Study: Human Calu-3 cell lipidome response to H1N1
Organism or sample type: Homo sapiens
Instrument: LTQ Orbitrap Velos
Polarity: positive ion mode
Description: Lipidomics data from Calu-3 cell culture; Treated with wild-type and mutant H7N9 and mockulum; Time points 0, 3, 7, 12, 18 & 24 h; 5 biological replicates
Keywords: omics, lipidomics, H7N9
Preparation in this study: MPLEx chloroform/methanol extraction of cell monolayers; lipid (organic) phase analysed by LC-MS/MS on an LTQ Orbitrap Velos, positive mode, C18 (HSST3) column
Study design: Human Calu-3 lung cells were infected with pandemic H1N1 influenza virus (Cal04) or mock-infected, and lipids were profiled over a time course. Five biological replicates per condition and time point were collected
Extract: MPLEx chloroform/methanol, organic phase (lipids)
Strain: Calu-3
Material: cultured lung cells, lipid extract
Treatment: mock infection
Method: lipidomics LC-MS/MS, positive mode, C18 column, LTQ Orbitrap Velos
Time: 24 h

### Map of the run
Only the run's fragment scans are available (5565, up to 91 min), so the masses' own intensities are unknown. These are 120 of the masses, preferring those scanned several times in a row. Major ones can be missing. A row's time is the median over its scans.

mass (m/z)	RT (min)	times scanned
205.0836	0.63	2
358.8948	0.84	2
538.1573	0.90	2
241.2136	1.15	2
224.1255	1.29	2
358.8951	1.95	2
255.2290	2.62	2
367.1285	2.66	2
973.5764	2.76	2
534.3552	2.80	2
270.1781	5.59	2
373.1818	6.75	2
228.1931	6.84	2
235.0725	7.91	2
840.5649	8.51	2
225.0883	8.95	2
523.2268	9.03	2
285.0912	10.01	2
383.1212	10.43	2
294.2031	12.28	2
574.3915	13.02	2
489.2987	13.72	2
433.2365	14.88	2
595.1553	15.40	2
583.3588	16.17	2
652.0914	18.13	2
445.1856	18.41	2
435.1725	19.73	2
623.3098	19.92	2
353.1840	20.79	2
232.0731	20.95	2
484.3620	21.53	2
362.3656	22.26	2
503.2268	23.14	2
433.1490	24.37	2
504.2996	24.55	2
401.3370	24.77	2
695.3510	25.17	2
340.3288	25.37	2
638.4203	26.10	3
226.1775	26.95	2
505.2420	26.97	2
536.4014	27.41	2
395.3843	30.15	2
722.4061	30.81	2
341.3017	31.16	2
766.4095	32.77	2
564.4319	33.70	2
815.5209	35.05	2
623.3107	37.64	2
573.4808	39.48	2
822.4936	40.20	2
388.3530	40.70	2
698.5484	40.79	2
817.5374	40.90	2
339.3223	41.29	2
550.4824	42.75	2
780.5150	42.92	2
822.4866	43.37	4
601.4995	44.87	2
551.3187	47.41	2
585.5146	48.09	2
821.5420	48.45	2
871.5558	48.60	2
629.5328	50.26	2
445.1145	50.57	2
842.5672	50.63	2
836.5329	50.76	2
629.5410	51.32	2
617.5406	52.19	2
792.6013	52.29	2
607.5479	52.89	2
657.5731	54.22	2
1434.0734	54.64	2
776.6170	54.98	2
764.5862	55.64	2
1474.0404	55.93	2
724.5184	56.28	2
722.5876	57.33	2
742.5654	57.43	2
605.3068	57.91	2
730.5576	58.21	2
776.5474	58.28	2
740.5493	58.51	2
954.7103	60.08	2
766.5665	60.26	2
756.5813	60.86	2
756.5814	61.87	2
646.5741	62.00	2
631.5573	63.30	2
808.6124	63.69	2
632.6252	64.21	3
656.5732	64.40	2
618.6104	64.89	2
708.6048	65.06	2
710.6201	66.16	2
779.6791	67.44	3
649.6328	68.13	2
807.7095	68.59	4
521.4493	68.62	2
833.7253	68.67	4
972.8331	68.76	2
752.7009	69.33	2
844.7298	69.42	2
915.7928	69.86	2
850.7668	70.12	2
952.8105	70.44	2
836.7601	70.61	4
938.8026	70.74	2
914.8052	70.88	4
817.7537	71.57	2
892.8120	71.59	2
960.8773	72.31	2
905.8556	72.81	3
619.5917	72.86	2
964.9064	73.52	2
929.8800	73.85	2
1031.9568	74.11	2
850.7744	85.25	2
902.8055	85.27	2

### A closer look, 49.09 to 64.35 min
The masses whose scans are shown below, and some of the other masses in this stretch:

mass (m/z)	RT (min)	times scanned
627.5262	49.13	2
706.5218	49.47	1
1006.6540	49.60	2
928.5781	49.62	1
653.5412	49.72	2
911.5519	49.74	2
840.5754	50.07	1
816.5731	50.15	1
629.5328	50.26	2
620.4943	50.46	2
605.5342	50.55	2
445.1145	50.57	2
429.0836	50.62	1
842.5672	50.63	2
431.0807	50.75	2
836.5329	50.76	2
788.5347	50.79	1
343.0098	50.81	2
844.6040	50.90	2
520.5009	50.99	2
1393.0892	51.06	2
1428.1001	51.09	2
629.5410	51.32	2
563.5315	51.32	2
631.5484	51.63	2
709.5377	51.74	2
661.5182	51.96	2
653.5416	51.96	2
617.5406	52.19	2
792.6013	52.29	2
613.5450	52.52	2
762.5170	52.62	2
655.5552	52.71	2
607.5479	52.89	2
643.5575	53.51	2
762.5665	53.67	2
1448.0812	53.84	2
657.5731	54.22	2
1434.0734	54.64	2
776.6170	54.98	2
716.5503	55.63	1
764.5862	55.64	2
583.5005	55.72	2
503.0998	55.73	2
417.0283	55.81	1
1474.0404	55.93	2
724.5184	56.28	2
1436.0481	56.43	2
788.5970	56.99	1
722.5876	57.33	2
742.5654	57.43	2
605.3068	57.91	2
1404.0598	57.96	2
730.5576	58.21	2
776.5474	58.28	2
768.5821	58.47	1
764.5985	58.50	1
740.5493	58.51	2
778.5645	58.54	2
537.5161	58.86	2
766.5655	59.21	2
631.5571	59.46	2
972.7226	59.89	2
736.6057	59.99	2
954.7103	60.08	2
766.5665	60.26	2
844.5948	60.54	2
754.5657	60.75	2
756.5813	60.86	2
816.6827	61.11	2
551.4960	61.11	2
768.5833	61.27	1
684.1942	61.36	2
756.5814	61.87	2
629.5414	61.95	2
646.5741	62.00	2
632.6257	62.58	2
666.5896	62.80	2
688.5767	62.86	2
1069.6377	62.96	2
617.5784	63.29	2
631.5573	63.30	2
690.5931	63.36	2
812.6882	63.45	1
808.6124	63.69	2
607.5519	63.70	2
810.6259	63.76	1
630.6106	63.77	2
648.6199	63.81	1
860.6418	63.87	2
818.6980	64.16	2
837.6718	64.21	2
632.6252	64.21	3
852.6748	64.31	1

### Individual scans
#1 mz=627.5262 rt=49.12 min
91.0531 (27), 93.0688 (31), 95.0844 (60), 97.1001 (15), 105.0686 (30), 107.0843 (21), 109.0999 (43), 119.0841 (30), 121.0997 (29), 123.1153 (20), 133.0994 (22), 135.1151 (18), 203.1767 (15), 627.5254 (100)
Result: Unassigned.

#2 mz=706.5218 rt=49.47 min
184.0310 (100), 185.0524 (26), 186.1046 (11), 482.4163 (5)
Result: Formula candidates: C39H73NNaO8+, score 0.15.

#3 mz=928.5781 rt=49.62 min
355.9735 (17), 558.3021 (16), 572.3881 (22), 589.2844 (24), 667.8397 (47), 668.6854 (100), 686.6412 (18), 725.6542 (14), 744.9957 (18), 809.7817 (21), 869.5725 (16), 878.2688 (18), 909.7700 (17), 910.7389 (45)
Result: Best ion formula, uncertain: C52H82NO13+. This scan alone may not settle the call. Some main peaks are unassigned, so the spectrum may be mixed.

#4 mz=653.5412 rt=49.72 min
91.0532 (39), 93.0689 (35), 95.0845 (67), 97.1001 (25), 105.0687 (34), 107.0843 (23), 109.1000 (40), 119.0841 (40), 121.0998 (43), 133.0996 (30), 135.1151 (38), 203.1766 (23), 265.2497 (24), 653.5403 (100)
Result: Best ion formula, uncertain: C43H71O4+. The selected precursor is its M+2 isotope peak.

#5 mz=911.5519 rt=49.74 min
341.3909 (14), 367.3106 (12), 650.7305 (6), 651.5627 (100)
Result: Best ion formula, uncertain: C52H79O13+. Another ion of the same compound would help confirm this. Some main peaks are unassigned, so the spectrum may be mixed.

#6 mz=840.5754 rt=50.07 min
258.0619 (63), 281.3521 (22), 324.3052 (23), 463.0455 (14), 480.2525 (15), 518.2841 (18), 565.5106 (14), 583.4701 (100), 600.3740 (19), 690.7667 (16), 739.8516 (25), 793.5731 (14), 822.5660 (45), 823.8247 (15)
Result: Neutral losses: H2O to 822.5660. Assigned ions: 822.5660 C46H81NO9P+, 480.2525 C25H39NO6P+, 258.0619 C10H12NO7+. Best ion formula, uncertain: C46H83NO10P+.

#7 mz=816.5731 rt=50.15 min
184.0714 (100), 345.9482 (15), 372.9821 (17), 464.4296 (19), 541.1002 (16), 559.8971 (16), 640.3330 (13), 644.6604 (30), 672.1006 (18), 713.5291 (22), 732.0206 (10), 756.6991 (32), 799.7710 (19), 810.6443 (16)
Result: Best ion formula, uncertain: C44H83NO10P+.

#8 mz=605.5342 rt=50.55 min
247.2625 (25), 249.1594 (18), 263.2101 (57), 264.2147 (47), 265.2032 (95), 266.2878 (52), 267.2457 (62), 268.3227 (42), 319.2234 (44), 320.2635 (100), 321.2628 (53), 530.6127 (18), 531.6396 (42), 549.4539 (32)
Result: No annotation.

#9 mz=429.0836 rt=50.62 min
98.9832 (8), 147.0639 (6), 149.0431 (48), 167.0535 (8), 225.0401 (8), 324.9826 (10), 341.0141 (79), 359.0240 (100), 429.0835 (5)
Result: Probably not a sample metabolite as such: magnesium adduct ion, MgC18H19N3O6S+.

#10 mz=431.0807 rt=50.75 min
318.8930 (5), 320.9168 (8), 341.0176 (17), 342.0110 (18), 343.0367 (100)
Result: Likely inorganic or metal-containing ion. This scan alone may not settle the call.

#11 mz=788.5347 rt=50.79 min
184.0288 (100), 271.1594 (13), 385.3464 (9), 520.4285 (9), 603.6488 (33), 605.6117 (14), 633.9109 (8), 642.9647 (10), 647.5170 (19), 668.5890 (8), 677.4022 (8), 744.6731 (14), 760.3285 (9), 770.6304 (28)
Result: Neutral losses: C2H8NO4P to 647.5170.

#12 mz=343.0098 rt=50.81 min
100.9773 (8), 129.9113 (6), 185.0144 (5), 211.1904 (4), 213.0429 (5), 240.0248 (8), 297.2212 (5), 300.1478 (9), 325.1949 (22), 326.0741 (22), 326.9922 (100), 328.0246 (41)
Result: Likely inorganic or metal-containing ion. This scan alone may not settle the call.

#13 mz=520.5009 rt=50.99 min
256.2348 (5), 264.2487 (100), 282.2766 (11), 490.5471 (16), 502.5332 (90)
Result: Best ion formula, uncertain: C34H64NO2+. The selected precursor is its M+2 isotope peak.

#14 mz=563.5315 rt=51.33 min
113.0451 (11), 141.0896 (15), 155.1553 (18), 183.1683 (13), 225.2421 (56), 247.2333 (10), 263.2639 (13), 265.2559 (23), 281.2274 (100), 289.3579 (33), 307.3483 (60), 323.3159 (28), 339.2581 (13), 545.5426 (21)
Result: No annotation.

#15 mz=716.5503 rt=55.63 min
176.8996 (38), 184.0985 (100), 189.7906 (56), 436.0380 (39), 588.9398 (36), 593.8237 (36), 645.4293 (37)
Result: Best ion formula, uncertain: C40H77NO7P+. The selected precursor is its M+2 isotope peak.

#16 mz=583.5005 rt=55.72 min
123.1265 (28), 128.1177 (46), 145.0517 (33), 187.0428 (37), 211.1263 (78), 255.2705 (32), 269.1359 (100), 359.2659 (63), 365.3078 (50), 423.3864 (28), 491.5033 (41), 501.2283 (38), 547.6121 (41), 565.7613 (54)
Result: Small ions: 128.1177 C6H14N3+.

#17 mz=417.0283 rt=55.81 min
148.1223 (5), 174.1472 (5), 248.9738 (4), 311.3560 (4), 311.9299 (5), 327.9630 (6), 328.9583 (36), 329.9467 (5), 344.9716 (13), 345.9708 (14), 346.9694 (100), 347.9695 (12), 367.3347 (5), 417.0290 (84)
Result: Formula candidates: C12H15N2NaO11P+, score 0.25.

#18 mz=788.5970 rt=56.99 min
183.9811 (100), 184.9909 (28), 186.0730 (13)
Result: Best ion formula, uncertain: C44H85NO8P+. The selected precursor is its M+2 isotope peak.

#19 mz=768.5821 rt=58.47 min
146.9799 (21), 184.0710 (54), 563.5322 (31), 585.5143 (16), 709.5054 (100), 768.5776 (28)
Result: Neutral losses: C3H9N to 709.5054. Best ion formula, uncertain: C42H84NNaO7P+.

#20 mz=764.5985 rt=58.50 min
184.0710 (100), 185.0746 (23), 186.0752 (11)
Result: Best ion formula, uncertain: C42H85NO8P+. The selected precursor is its M+2 isotope peak.

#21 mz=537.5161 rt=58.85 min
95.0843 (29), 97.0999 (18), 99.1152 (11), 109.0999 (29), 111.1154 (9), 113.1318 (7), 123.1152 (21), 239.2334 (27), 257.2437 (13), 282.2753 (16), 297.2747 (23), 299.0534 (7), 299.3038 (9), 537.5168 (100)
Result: Small ions: 113.1318 C8H17+.

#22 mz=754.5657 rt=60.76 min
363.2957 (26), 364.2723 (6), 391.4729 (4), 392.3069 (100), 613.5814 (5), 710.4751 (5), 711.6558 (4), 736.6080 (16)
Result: Formula candidates: C43H82NO5P2+, score 0.14.

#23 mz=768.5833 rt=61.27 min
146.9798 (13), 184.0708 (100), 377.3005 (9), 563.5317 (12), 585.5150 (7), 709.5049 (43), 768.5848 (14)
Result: Best ion formula, uncertain: C42H84NNaO7P+. Class: Glycerophospholipids.

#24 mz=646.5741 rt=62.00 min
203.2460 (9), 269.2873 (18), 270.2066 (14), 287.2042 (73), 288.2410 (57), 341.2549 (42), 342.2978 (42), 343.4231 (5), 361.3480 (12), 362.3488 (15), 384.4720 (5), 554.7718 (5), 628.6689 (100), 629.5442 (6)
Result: Best ion formula, uncertain: C41H76NO4+. This scan alone may not settle the call. Some main peaks are unassigned, so the spectrum may be mixed.

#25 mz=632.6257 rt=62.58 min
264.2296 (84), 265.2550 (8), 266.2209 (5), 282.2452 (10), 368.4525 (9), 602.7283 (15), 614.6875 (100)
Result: Best ion formula, uncertain: C42H80NO2+. The selected precursor is its M+2 isotope peak.

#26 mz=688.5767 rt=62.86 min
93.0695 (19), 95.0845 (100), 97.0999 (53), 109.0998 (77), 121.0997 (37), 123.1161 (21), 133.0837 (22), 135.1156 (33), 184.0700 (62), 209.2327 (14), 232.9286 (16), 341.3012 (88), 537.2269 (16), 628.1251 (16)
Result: Small ions: 123.1161 C9H15+, 93.0695 C7H9+.

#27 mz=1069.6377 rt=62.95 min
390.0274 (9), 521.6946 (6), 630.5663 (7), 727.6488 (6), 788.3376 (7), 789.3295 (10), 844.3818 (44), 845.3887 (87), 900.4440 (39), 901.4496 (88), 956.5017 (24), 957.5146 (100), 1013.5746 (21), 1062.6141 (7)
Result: Neutral losses: C4H8 to 1013.5746.

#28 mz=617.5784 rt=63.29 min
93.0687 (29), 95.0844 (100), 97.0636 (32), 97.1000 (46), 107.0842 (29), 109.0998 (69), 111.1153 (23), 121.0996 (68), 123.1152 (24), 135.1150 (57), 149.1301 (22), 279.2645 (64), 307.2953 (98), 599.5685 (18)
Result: Neutral losses: H2O to 599.5685.

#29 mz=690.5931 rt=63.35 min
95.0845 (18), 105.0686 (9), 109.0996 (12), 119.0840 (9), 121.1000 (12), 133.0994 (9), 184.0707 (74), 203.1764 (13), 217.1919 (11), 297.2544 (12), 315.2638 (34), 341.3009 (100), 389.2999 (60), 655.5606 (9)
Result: Likely inorganic or metal-containing ion. This scan alone may not settle the call.

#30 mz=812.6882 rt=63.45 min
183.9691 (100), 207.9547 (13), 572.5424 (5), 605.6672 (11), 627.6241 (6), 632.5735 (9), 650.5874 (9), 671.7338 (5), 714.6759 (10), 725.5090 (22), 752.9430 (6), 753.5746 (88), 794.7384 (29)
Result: Best ion formula, uncertain: C48H95NO6P+. Another ion of the same compound would help confirm this. Some main peaks are unassigned, so the spectrum may be mixed.

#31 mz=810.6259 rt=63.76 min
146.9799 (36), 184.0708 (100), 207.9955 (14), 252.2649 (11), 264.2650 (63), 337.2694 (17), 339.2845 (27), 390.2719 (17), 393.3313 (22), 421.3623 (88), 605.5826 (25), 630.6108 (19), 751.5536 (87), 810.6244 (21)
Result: Neutral losses: C3H9N to 751.5536. Best ion formula, uncertain: C47H87NO7P+. The selected precursor is its M+2 isotope peak.

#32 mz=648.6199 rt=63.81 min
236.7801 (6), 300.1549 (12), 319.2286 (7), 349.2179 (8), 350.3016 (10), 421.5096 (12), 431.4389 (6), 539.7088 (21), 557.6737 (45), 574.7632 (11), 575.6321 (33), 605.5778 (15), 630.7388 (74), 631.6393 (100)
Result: Likely inorganic or metal-containing ion.

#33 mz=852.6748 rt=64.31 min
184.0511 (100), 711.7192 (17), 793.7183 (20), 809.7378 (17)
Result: Tentatively the lipid PC O-42:5 (C50H92NO7P, [M+H]+). The selected precursor is its M+2 isotope peak.

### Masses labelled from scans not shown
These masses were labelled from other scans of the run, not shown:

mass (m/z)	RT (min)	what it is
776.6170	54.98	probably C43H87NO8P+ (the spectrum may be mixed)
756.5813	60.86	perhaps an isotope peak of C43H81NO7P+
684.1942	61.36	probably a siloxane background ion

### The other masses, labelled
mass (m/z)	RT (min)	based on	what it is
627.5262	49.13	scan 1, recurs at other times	unknown (perhaps background, or a peak's tail)
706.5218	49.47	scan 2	unknown
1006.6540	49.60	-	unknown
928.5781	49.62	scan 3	tentatively C52H82NO13+ (the spectrum may be mixed)
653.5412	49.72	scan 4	perhaps an isotope peak of C43H71O4+
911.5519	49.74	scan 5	tentatively C52H79O13+ (the spectrum may be mixed)
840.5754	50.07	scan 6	tentatively C46H83NO10P+
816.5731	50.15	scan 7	tentatively C44H83NO10P+
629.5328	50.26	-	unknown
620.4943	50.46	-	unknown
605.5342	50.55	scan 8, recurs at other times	unknown (perhaps background, or a peak's tail)
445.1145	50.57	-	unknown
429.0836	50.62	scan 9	probably a magnesium adduct ion
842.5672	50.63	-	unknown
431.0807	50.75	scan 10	probably an inorganic or metal-containing ion
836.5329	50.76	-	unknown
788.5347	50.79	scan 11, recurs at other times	unknown (perhaps background, or a peak's tail)
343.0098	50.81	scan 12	probably an inorganic or metal-containing ion
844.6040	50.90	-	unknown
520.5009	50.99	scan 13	perhaps an isotope peak of C34H64NO2+
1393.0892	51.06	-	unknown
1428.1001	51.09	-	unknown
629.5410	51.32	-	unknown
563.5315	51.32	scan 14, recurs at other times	unknown (perhaps background, or a peak's tail)
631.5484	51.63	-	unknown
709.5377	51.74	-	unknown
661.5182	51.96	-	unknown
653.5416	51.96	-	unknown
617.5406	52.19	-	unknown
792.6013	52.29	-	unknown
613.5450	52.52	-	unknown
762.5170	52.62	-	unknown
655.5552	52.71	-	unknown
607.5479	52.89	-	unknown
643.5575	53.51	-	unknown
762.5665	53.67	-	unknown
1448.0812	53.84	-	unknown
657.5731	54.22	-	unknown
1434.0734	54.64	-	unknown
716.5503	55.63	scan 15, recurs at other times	perhaps an isotope peak of C40H77NO7P+ (perhaps background, or a peak's tail)
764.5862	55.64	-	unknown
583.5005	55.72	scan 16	unknown
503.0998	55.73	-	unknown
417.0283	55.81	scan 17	unknown
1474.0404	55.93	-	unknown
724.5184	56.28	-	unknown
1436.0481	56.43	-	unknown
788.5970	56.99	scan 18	perhaps an isotope peak of C44H85NO8P+
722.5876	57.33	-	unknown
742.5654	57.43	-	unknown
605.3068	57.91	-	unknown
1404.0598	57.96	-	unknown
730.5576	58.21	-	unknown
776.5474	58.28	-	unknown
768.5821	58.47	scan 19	tentatively C42H84NNaO7P+
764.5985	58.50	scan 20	perhaps an isotope peak of C42H85NO8P+
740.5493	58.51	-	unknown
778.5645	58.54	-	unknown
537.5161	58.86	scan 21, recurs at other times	unknown (perhaps background, or a peak's tail)
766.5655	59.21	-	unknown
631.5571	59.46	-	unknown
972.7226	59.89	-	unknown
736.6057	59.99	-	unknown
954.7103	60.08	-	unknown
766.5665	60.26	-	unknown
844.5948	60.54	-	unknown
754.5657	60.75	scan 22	unknown
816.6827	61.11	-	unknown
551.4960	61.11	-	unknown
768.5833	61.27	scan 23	tentatively C42H84NNaO7P+
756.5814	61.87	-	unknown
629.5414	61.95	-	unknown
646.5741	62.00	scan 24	tentatively C41H76NO4+ (the spectrum may be mixed)
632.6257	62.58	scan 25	perhaps an isotope peak of C42H80NO2+
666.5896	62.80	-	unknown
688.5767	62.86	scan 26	unknown
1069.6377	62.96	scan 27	unknown
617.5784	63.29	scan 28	unknown
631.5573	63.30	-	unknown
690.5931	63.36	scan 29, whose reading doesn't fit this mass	unknown
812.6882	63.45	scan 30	tentatively C48H95NO6P+ (the spectrum may be mixed)
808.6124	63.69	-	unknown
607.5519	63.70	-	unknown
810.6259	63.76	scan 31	perhaps an isotope peak of C47H87NO7P+
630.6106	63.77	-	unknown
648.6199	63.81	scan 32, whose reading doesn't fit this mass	unknown
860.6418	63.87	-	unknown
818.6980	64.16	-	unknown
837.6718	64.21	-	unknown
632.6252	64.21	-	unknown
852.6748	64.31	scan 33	perhaps an isotope peak of C50H93NO7P+